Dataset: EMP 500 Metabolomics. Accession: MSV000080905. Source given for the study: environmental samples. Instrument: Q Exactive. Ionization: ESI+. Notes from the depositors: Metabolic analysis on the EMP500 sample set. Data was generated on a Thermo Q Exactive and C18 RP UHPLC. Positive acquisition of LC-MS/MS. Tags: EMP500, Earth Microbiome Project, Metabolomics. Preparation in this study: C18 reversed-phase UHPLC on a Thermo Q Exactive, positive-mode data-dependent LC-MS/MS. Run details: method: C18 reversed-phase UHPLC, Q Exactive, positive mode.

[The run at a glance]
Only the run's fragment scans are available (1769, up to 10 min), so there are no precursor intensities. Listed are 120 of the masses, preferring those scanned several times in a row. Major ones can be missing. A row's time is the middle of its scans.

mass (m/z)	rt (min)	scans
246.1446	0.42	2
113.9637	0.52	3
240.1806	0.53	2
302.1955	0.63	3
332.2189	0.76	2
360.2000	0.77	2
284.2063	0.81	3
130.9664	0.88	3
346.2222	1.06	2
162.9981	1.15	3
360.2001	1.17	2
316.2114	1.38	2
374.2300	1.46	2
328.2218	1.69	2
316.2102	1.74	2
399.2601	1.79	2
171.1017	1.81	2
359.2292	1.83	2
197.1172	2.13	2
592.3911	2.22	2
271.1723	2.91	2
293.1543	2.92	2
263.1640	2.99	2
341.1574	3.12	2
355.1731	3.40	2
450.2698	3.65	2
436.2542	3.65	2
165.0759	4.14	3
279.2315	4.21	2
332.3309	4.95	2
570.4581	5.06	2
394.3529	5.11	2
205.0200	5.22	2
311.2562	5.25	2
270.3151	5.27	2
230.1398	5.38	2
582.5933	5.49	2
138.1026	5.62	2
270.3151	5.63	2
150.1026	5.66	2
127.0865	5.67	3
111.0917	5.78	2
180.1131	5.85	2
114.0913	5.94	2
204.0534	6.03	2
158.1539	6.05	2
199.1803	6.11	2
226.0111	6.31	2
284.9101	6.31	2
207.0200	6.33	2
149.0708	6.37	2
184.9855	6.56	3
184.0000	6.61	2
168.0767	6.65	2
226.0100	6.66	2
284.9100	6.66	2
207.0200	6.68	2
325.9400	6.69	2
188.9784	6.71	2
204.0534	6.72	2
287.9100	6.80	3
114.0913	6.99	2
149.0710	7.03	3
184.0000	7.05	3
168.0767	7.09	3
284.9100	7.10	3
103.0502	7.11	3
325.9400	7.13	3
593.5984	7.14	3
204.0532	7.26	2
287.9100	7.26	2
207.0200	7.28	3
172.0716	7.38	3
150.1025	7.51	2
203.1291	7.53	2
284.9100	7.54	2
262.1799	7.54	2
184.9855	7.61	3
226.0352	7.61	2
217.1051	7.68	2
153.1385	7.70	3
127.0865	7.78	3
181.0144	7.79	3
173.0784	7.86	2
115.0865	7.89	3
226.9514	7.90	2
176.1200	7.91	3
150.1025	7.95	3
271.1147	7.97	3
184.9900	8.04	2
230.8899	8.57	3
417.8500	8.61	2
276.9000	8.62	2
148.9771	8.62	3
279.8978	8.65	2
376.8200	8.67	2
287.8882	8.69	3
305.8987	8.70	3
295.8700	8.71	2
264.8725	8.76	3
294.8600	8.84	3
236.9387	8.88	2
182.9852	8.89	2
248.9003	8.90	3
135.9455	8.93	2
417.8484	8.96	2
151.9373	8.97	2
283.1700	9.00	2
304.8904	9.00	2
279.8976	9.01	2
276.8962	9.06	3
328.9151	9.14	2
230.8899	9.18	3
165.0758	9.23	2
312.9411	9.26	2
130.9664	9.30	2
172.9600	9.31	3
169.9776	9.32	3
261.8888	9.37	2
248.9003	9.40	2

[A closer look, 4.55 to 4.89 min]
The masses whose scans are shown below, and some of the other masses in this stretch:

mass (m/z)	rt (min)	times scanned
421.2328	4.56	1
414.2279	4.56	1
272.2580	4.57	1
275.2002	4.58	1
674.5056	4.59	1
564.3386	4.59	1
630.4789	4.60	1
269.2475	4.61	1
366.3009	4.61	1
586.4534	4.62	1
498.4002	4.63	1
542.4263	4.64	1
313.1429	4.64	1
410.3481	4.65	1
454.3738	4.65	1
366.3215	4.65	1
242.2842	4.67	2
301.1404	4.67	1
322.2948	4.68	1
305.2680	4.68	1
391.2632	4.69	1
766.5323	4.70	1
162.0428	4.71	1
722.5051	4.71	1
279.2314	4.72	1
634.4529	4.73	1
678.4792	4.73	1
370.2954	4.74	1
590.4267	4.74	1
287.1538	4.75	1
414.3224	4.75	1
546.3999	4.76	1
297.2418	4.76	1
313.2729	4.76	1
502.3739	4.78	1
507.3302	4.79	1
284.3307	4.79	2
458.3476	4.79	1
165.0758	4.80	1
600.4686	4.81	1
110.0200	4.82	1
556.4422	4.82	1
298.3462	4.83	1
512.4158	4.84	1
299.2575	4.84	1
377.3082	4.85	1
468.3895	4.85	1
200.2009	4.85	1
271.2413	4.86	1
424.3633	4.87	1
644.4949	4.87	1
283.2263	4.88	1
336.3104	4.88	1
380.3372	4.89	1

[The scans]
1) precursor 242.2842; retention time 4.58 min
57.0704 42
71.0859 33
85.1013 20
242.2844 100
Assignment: Composition C16H36N+; not identified further. Likely class: Organonitrogen compounds.
Peak formulas, by exact mass:
- 57.0704 C4H9+
- 71.0859 C5H11+
- 85.1013 C6H13+
- 242.2844 C16H36N+ precursor

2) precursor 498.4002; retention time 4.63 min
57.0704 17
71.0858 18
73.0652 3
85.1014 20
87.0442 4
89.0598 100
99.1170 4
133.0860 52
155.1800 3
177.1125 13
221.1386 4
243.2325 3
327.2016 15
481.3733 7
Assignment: [M+NH4]+ of C25H52O8; a weak lead is CCCCCCCCCCCOCCOCCOCCOCCOCCOCCOCCO or something close to it.
Peak formulas, by exact mass:
- 57.0704 C4H9+
- 71.0858 C5H11+
- 85.1014 C6H13+
- 87.0442 C4H7O2+
- 89.0598 C4H9O2+
- 133.0860 C6H13O3+
- 177.1125 C8H17O4+
- 327.2016 C14H31O8+
- 481.3733 C25H53O8+ (loss of NH3)

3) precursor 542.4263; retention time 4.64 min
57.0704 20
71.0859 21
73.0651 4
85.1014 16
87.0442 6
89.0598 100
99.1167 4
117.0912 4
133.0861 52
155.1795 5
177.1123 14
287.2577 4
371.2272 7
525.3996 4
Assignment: [M+NH4]+ of C27H56O9; a weak lead is CCCCCCCCCCCOCCOCCOCCOCCOCCOCCOCCOCCO or something close to it. Likely class: Organooxygen compounds.
Peak formulas, by exact mass:
- 57.0704 C4H9+
- 71.0859 C5H11+
- 85.1014 C6H13+
- 87.0442 C4H7O2+
- 89.0598 C4H9O2+
- 133.0861 C6H13O3+
- 155.1795 C11H23+
- 177.1123 C8H17O4+
- 371.2272 C16H35O9+
- 525.3996 C27H57O9+ (loss of NH3)

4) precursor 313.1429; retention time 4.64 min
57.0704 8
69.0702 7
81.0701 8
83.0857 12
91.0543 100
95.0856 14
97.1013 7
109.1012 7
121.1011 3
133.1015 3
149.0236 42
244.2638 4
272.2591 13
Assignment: Likely Benzyl butyl phthalate, CCCCOC(=O)c1ccccc1C(=O)OCc1ccccc1 or a close isomer (C19H20O4, [M+H]+). Likely class: Benzene and substituted derivatives.
Peak formulas, by exact mass:
- 57.0704 C4H9+
- 69.0702 C5H9+
- 81.0701 C6H9+
- 83.0857 C6H11+
- 91.0543 C7H7+
- 95.0856 C7H11+
- 97.1013 C7H13+
- 109.1012 C8H13+
- 149.0236 C8H5O3+

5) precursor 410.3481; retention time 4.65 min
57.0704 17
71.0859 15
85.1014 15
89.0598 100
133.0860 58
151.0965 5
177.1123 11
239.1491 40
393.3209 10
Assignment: [M+NH4]+ of C21H44O6; a weak lead is 2-[2-[2-[2-(2-undecoxyethoxy)ethoxy]ethoxy]ethoxy]ethanol, CCCCCCCCCCCOCCOCCOCCOCCOCCO or something close to it. Likely class: Organooxygen compounds.
Peak formulas, by exact mass:
- 57.0704 C4H9+
- 71.0859 C5H11+
- 85.1014 C6H13+
- 151.0965 C6H15O4+
- 239.1491 C10H23O6+
- 393.3209 C21H45O6+ (loss of NH3)

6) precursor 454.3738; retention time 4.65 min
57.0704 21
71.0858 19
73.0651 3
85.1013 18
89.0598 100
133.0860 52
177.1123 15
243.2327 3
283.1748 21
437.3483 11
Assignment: [M+NH4]+ of C23H48O7; a weak lead is CCCCCCCCCCCOCCOCCOCCOCCOCCOCCO or something close to it. Likely class: Organooxygen compounds.
Peak formulas, by exact mass:
- 57.0704 C4H9+
- 71.0858 C5H11+
- 85.1013 C6H13+
- 89.0598 C4H9O2+
- 133.0860 C6H13O3+
- 177.1123 C8H17O4+
- 283.1748 C12H27O7+
- 437.3483 C23H49O7+ (loss of NH3)

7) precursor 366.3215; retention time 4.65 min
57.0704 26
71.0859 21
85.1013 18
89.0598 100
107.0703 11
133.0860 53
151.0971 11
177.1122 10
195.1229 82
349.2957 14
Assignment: Ion C19H44NO5+, likely [M+NH4]+ of C19H40O5; structure open. Likely class: Organooxygen compounds.
Structure candidates for C19H40O5 [M+NH4]+, most likely first:
- 2-[2-[2-(2-undecoxyethoxy)ethoxy]ethoxy]ethanol, CCCCCCCCCCCOCCOCCOCCOCCO 49%
- none of these 51%
Peak formulas, by exact mass:
- 57.0704 C4H9+
- 71.0859 C5H11+
- 85.1013 C6H13+
- 107.0703 C4H11O3+
- 151.0971 C6H15O4+
- 195.1229 C8H19O5+
- 349.2957 C19H41O5+ (loss of NH3)

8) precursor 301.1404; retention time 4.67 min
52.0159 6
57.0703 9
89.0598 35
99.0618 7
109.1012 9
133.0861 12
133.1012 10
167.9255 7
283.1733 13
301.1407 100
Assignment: Ion C16H22NaO4+, likely [M+Na]+ of C16H22O4; structure open.
Peak formulas, by exact mass:
- 57.0703 C4H9+
- 109.1012 C8H13+
- 133.1012 C10H13+
- 301.1407 C16H22NaO4+ precursor

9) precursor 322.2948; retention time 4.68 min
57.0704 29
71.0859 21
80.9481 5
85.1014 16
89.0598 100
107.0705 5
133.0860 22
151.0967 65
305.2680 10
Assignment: Likely 2-[2-(2-undecoxyethoxy)ethoxy]ethanol, CCCCCCCCCCCOCCOCCOCCO or a close isomer (C17H36O4, [M+NH4]+). Likely class: Organooxygen compounds.
Peak formulas, by exact mass:
- 57.0704 C4H9+
- 71.0859 C5H11+
- 85.1014 C6H13+
- 107.0705 C4H11O3+
- 151.0967 C6H15O4+
- 305.2680 C17H37O4+ (loss of NH3)

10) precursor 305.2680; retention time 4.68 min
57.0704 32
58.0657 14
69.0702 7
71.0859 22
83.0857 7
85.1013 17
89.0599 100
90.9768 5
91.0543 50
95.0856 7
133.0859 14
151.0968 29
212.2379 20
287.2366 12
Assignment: Elutes with scan 9, and the two masses fit one molecule, C17H36O4, as [M+NH4]+ there and [M+H]+ here. [M+H]+ of C17H36O4; a weak lead is 2-[2-(2-undecoxyethoxy)ethoxy]ethanol, CCCCCCCCCCCOCCOCCOCCO or something close to it.
Peak formulas, by exact mass:
- 57.0704 C4H9+
- 69.0702 C5H9+
- 71.0859 C5H11+
- 83.0857 C6H11+
- 85.1013 C6H13+
- 91.0543 C7H7+
- 95.0856 C7H11+
- 151.0968 C6H15O4+

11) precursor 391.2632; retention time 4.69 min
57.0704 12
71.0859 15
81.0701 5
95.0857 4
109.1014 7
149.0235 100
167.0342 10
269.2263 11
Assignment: By mass alone: 109.1014 C8H13+, 71.0859 C5H11+, 57.0704 C4H9+.

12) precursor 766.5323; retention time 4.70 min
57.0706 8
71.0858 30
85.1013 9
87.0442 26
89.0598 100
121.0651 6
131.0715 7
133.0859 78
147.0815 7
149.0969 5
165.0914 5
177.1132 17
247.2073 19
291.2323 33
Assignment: [M+NH4]+ of C39H72O13; a weak lead is CCCCCCCCCc1ccc(OCCOCCOCCOCCOCCOCCOCCOCCOCCOCCOCCOCCO)cc1 or something close to it. Likely class: Phenol ethers.
Structure candidates for C39H72O13 [M+NH4]+, most likely first:
- CCCCCCCCCc1ccc(OCCOCCOCCOCCOCCOCCOCCOCCOCCOCCOCCOCCO)cc1 34%
- CCCCCCC(C)(C)c1ccc(OCCOCCOCCOCCOCCOCCOCCOCCOCCOCCOCCOCCO)cc1 10%
- CCC(C)CCC(CC)c1ccc(OCCOCCOCCOCCOCCOCCOCCOCCOCCOCCOCCOCCO)cc1 6%
- CCCCC(CCCC)c1ccc(OCCOCCOCCOCCOCCOCCOCCOCCOCCOCCOCCOCCO)cc1 3%
- none of these 47%
Peak formulas, by exact mass:
- 57.0706 C4H9+
- 71.0858 C5H11+
- 85.1013 C6H13+
- 87.0442 C4H7O2+
- 89.0598 C4H9O2+
- 121.0651 C8H9O+
- 133.0859 C6H13O3+
- 147.0815 C10H11O+
- 149.0969 C10H13O+
- 165.0914 C10H13O2+
- 177.1132 C8H17O4+
- 291.2323 C19H31O2+

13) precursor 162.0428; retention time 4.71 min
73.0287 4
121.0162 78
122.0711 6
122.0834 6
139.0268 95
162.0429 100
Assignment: Probably not a sample metabolite as such: calcium adduct ion, CaC2H10N4O2+.

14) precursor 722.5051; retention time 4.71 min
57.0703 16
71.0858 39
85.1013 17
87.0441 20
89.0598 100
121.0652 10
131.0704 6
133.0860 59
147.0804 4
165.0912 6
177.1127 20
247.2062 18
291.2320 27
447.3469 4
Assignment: [M+NH4]+ of C37H68O12; a weak lead is CCCCCCCCCc1ccc(OCCOCCOCCOCCOCCOCCOCCOCCOCCOCCOCCO)cc1 or something close to it.
Structure candidates for C37H68O12 [M+NH4]+, most likely first:
- CCCCCCCCCc1ccc(OCCOCCOCCOCCOCCOCCOCCOCCOCCOCCOCCO)cc1 37%
- CCCCCCC(C)(C)c1ccc(OCCOCCOCCOCCOCCOCCOCCOCCOCCOCCOCCO)cc1 11%
- CCC(C)CCC(CC)c1ccc(OCCOCCOCCOCCOCCOCCOCCOCCOCCOCCOCCO)cc1 6%
- none of these 46%
Peak formulas, by exact mass:
- 57.0703 C4H9+
- 71.0858 C5H11+
- 85.1013 C6H13+
- 87.0441 C4H7O2+
- 89.0598 C4H9O2+
- 121.0652 C8H9O+
- 131.0704 C6H11O3+
- 133.0860 C6H13O3+
- 165.0912 C10H13O2+
- 177.1127 C8H17O4+
- 247.2062 C17H27O+
- 291.2320 C19H31O2+

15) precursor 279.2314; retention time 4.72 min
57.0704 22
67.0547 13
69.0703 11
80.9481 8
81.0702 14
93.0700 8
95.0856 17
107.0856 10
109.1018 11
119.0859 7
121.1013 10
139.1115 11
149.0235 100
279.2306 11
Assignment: Composition C18H31O2+; not identified further.

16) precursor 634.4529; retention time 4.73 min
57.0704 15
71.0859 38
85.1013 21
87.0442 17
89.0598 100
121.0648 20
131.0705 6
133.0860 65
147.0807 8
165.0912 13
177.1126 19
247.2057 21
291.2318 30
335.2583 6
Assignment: [M+NH4]+ of Nonoxynol-9 (C33H60O10); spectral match. O(CCOCCOCCO)CCOCCOCCOCCOCCOCCOc1ccc(CCCCCCCCC)cc1 No standard was run, so an isomer is possible.
Peak formulas, by exact mass:
- 57.0704 C4H9+ from *CCCC
- 71.0859 C5H11+ from *CCCCC
- 85.1013 C6H13+ from *CCCCCC
- 87.0442 C4H7O2+
- 89.0598 C4H9O2+ from *CCOCCO
- 121.0648 C8H9O+
- 131.0705 C6H11O3+
- 133.0860 C6H13O3+ from *CCOCCOCCO
- 147.0807 C10H11O+
- 165.0912 C10H13O2+
- 177.1126 C8H17O4+ from *CCOCCOCCOCCO
- 247.2057 C17H27O+ from *CCOc1ccc(CCCCCCCCC)cc1
- 291.2318 C19H31O2+ from *CCOCCOc1ccc(CCCCCCCCC)cc1
- 335.2583 C21H35O3+ from *CCOCCOCCOc1ccc(CCCCCCCCC)cc1

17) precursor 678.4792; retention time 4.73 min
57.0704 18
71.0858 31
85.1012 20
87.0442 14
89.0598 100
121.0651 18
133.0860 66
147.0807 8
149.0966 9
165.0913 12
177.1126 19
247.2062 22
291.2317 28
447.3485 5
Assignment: Ion C35H68NO11+, likely [M+NH4]+ of C35H64O11; structure open. Likely class: Phenol ethers.
Structure candidates for C35H64O11 [M+NH4]+, most likely first:
- CCCCCCCCCc1ccc(OCCOCCOCCOCCOCCOCCOCCOCCOCCOCCO)cc1 29%
- CCCCCCC(C)(C)c1ccc(OCCOCCOCCOCCOCCOCCOCCOCCOCCOCCO)cc1 14%
- CC(C)C(C)CC(C)(C)c1ccc(OCCOCCOCCOCCOCCOCCOCCOCCOCCOCCO)cc1 6%
- CC(C)CCCCCCc1ccc(OCCOCCOCCOCCOCCOCCOCCOCCOCCOCCO)cc1 3%
- none of these 48%
Peak formulas, by exact mass:
- 57.0704 C4H9+
- 71.0858 C5H11+
- 85.1012 C6H13+
- 87.0442 C4H7O2+
- 89.0598 C4H9O2+
- 121.0651 C8H9O+
- 133.0860 C6H13O3+
- 147.0807 C10H11O+
- 149.0966 C10H13O+
- 165.0913 C10H13O2+
- 177.1126 C8H17O4+
- 247.2062 C17H27O+
- 291.2317 C19H31O2+

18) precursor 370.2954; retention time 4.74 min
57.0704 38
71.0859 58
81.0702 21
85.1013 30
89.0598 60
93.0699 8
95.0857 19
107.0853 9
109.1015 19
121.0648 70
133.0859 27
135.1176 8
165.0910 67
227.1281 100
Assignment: Ion C21H40NO4+, likely [M+NH4]+ of C21H36O4; structure open. Likely class: Phenol ethers.
Peak formulas, by exact mass:
- 57.0704 C4H9+
- 71.0859 C5H11+
- 81.0702 C6H9+
- 85.1013 C6H13+
- 93.0699 C7H9+
- 95.0857 C7H11+
- 107.0853 C8H11+
- 109.1015 C8H13+
- 121.0648 C8H9O+
- 135.1176 C10H15+
- 165.0910 C10H13O2+
- 227.1281 C12H19O4+

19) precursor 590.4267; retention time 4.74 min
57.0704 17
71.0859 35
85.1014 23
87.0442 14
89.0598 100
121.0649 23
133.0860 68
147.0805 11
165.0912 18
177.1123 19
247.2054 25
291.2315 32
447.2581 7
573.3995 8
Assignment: [M+NH4]+ of C31H56O9; a weak lead is CCCCCCCCCc1ccc(OCCOCCOCCOCCOCCOCCOCCOCCO)cc1 or something close to it. Likely class: Phenol ethers.
Structure candidates for C31H56O9 [M+NH4]+, most likely first:
- CCCCCCCCCc1ccc(OCCOCCOCCOCCOCCOCCOCCOCCO)cc1 30%
- CCCCCCC(C)(C)c1ccc(OCCOCCOCCOCCOCCOCCOCCOCCO)cc1 20%
- none of these 50%
Peak formulas, by exact mass:
- 57.0704 C4H9+
- 71.0859 C5H11+
- 85.1014 C6H13+
- 87.0442 C4H7O2+
- 121.0649 C8H9O+
- 147.0805 C10H11O+
- 165.0912 C10H13O2+
- 247.2054 C17H27O+
- 291.2315 C19H31O2+
- 447.2581 C22H39O9+
- 573.3995 C31H57O9+ (loss of NH3)

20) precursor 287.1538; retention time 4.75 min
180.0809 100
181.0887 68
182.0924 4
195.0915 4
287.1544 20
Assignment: Ion C20H19N2+, likely [M+H]+ of C20H18N2; structure open.
Peak formulas, by exact mass:
- 180.0809 C13H10N+
- 181.0887 C13H11N+•
- 287.1544 C20H19N2+ precursor

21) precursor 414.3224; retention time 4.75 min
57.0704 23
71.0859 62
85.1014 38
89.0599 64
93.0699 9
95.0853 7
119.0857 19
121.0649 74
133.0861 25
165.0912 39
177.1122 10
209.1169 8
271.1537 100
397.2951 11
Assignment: [M+NH4]+ of C23H40O5; a weak lead is nonoxynol 4, CCCCCCCCCc1ccc(OCCOCCOCCOCCO)cc1 or something close to it.
Peak formulas, by exact mass:
- 57.0704 C4H9+
- 71.0859 C5H11+
- 85.1014 C6H13+
- 93.0699 C7H9+
- 95.0853 C7H11+
- 119.0857 C9H11+
- 121.0649 C8H9O+
- 165.0912 C10H13O2+
- 209.1169 C12H17O3+
- 271.1537 C14H23O5+
- 397.2951 C23H41O5+ (loss of NH3)

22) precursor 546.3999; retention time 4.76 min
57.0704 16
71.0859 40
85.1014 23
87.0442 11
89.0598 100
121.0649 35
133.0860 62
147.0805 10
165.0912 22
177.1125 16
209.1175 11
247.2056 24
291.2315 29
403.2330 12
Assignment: [M+NH4]+ of C29H52O8; a weak lead is CCCCCCCCCc1ccc(OCCOCCOCCOCCOCCOCCOCCO)cc1 or something close to it.
Structure candidates for C29H52O8 [M+NH4]+, most likely first:
- CCCCCCCCCc1ccc(OCCOCCOCCOCCOCCOCCOCCO)cc1 22%
- CCCCCCC(C)(C)c1ccc(OCCOCCOCCOCCOCCOCCOCCO)cc1 18%
- none of these 60%
Peak formulas, by exact mass:
- 57.0704 C4H9+
- 71.0859 C5H11+
- 85.1014 C6H13+
- 87.0442 C4H7O2+
- 121.0649 C8H9O+
- 147.0805 C10H11O+
- 165.0912 C10H13O2+
- 209.1175 C12H17O3+
- 247.2056 C17H27O+
- 291.2315 C19H31O2+
- 403.2330 C20H35O8+

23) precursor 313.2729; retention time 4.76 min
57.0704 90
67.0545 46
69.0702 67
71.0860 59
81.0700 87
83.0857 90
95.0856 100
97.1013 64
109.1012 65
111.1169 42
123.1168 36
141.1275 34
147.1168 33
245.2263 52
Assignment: Composition C19H37O3+; not identified further.
Peak formulas, by exact mass:
- 57.0704 C4H9+
- 67.0545 C5H7+
- 69.0702 C5H9+
- 71.0860 C5H11+
- 81.0700 C6H9+
- 83.0857 C6H11+
- 95.0856 C7H11+
- 97.1013 C7H13+
- 109.1012 C8H13+
- 111.1169 C8H15+
- 123.1168 C9H15+
- 141.1275 C9H17O+
- 147.1168 C11H15+
- 245.2263 C18H29+

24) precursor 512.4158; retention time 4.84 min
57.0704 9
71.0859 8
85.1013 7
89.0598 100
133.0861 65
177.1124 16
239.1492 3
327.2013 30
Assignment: Ion C26H58NO8+, likely [M+NH4]+ of C26H54O8; structure open. Likely class: Organooxygen compounds.
Peak formulas, by exact mass:
- 57.0704 C4H9+
- 71.0859 C5H11+
- 85.1013 C6H13+
- 89.0598 C4H9O2+
- 133.0861 C6H13O3+
- 177.1124 C8H17O4+
- 327.2013 C14H31O8+

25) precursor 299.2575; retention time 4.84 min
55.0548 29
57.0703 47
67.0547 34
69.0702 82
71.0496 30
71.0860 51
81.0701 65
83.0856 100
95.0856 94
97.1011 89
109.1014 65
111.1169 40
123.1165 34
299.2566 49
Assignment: Composition C18H35O3+; not identified further.
Peak formulas, by exact mass:
- 55.0548 C4H7+
- 57.0703 C4H9+
- 67.0547 C5H7+
- 69.0702 C5H9+
- 71.0496 C4H7O+
- 71.0860 C5H11+
- 81.0701 C6H9+
- 83.0856 C6H11+
- 95.0856 C7H11+
- 97.1011 C7H13+
- 109.1014 C8H13+
- 111.1169 C8H15+
- 123.1165 C9H15+
- 299.2566 C18H35O3+ precursor

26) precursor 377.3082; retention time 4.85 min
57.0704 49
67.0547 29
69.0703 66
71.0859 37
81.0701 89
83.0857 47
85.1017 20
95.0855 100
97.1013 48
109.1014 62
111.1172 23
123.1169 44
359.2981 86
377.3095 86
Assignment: C21H45O3S+ fits the precursor's mass; [M+H]+ of C21H44O3S. Structure not assigned.
Peak formulas, by exact mass:
- 57.0704 C4H9+
- 67.0547 C5H7+
- 69.0703 C5H9+
- 71.0859 C5H11+
- 81.0701 C6H9+
- 83.0857 C6H11+
- 85.1017 C6H13+
- 95.0855 C7H11+
- 97.1013 C7H13+
- 109.1014 C8H13+
- 111.1172 C8H15+
- 123.1169 C9H15+
- 359.2981 C21H43O2S+ (loss of H2O)
- 377.3095 C21H45O3S+ precursor

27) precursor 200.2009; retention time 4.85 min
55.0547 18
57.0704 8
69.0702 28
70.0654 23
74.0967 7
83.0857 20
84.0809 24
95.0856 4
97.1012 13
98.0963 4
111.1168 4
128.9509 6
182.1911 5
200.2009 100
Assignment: Ion C12H26NO+, likely [M+H]+ of C12H25NO; structure open.
Peak formulas, by exact mass:
- 55.0547 C4H7+
- 57.0704 C4H9+
- 69.0702 C5H9+
- 70.0654 C4H8N+
- 74.0967 C4H12N+
- 83.0857 C6H11+
- 84.0809 C5H10N+
- 95.0856 C7H11+
- 97.1012 C7H13+
- 98.0963 C6H12N+
- 111.1168 C8H15+ (loss of C4H11NO)
- 182.1911 C12H24N+ (loss of H2O)
- 200.2009 C12H26NO+ precursor

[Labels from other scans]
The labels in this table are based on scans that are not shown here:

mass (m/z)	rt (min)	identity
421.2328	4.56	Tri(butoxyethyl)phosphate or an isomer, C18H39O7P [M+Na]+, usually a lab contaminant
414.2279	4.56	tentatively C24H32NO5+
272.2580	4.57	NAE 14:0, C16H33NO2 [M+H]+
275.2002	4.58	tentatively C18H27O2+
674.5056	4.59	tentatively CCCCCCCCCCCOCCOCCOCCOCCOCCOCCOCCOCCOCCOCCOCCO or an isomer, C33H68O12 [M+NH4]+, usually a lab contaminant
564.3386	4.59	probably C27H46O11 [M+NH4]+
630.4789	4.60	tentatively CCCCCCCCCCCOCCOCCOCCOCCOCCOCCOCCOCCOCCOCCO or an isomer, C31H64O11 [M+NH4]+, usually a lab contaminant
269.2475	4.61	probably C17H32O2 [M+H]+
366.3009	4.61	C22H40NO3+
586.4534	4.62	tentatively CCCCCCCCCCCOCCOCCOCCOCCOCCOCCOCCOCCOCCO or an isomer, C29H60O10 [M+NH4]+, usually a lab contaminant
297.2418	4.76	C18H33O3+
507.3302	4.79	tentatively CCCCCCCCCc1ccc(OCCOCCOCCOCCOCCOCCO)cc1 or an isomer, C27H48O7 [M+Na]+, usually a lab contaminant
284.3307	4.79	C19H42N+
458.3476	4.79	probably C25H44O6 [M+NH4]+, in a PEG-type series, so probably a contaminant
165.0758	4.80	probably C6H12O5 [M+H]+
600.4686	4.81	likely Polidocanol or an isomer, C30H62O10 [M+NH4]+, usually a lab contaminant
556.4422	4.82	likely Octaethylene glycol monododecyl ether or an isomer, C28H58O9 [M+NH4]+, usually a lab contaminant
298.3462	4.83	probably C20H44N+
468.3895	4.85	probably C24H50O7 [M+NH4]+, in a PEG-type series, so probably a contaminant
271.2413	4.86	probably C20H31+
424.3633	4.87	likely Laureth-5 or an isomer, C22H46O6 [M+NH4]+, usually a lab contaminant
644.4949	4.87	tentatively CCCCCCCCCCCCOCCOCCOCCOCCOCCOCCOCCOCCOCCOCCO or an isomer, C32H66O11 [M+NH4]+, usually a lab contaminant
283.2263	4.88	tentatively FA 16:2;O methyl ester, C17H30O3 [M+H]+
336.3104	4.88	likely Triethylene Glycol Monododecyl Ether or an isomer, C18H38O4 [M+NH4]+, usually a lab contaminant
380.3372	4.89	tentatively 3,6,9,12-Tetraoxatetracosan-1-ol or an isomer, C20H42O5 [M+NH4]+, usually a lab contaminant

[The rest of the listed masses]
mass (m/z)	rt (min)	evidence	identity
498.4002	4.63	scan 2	tentatively CCCCCCCCCCCOCCOCCOCCOCCOCCOCCOCCO or an isomer, C25H52O8 [M+NH4]+, usually a lab contaminant
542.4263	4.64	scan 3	tentatively CCCCCCCCCCCOCCOCCOCCOCCOCCOCCOCCOCCO or an isomer, C27H56O9 [M+NH4]+, usually a lab contaminant
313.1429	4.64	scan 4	likely Benzyl butyl phthalate or an isomer, C19H20O4 [M+H]+, usually a lab contaminant
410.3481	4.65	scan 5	tentatively 2-[2-[2-[2-(2-undecoxyethoxy)ethoxy]ethoxy]ethoxy]ethanol or an isomer, C21H44O6 [M+NH4]+, usually a lab contaminant
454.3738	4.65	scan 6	tentatively CCCCCCCCCCCOCCOCCOCCOCCOCCOCCO or an isomer, C23H48O7 [M+NH4]+, usually a lab contaminant
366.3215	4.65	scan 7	probably C19H40O5 [M+NH4]+, in a PEG-type series, so probably a contaminant
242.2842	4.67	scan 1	C16H36N+
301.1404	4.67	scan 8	probably C16H22O4 [M+Na]+
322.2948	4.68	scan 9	likely 2-[2-(2-undecoxyethoxy)ethoxy]ethanol or an isomer, C17H36O4 [M+NH4]+, usually a lab contaminant
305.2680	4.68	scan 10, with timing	probably [M+H]+ of the molecule that gives 322.2948 (likely 2-[2-(2-undecoxyethoxy)ethoxy]ethanol or an isomer), usually a lab contaminant
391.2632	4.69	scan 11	no label
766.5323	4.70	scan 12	tentatively CCCCCCCCCc1ccc(OCCOCCOCCOCCOCCOCCOCCOCCOCCOCCOCCOCCO)cc1 or an isomer, C39H72O13 [M+NH4]+, usually a lab contaminant
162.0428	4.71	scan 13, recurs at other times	probably a calcium adduct ion (perhaps background, or a peak's tail)
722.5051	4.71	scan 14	tentatively CCCCCCCCCc1ccc(OCCOCCOCCOCCOCCOCCOCCOCCOCCOCCOCCO)cc1 or an isomer, C37H68O12 [M+NH4]+, usually a lab contaminant
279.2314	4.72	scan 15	probably C18H31O2+
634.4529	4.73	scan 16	putatively Nonoxynol-9, C33H60O10 [M+NH4]+, usually a lab contaminant
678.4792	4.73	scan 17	probably C35H64O11 [M+NH4]+, in a PEG-type series, so probably a contaminant
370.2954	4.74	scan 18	probably C21H36O4 [M+NH4]+, in a PEG-type series, so probably a contaminant
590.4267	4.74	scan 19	tentatively CCCCCCCCCc1ccc(OCCOCCOCCOCCOCCOCCOCCOCCO)cc1 or an isomer, C31H56O9 [M+NH4]+, usually a lab contaminant
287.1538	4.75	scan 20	probably C20H18N2 [M+H]+
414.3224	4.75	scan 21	tentatively nonoxynol 4 or an isomer, C23H40O5 [M+NH4]+, usually a lab contaminant
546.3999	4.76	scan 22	tentatively CCCCCCCCCc1ccc(OCCOCCOCCOCCOCCOCCOCCO)cc1 or an isomer, C29H52O8 [M+NH4]+, usually a lab contaminant
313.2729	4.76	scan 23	C19H37O3+
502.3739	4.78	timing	probably [M+NH4]+ of the molecule that gives 507.3302 (tentatively CCCCCCCCCc1ccc(OCCOCCOCCOCCOCCOCCO)cc1 or an isomer), usually a lab contaminant
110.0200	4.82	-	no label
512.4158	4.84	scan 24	probably C26H54O8 [M+NH4]+, in a PEG-type series, so probably a contaminant
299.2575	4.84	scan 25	C18H35O3+
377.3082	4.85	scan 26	probably C21H44O3S [M+H]+
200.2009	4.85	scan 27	probably C12H25NO [M+H]+

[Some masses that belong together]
- At 4.68 min, 2 masses probably come from one molecule, likely 2-[2-(2-undecoxyethoxy)ethoxy]ethanol or an isomer (C17H36O4), usually a lab contaminant: 322.2948 [M+NH4]+ and 305.2680 [M+H]+.
- At 4.79 min, 2 masses probably come from one molecule, tentatively CCCCCCCCCc1ccc(OCCOCCOCCOCCOCCOCCO)cc1 or an isomer (C27H48O7), usually a lab contaminant: 507.3302 [M+Na]+ and 502.3739 [M+NH4]+.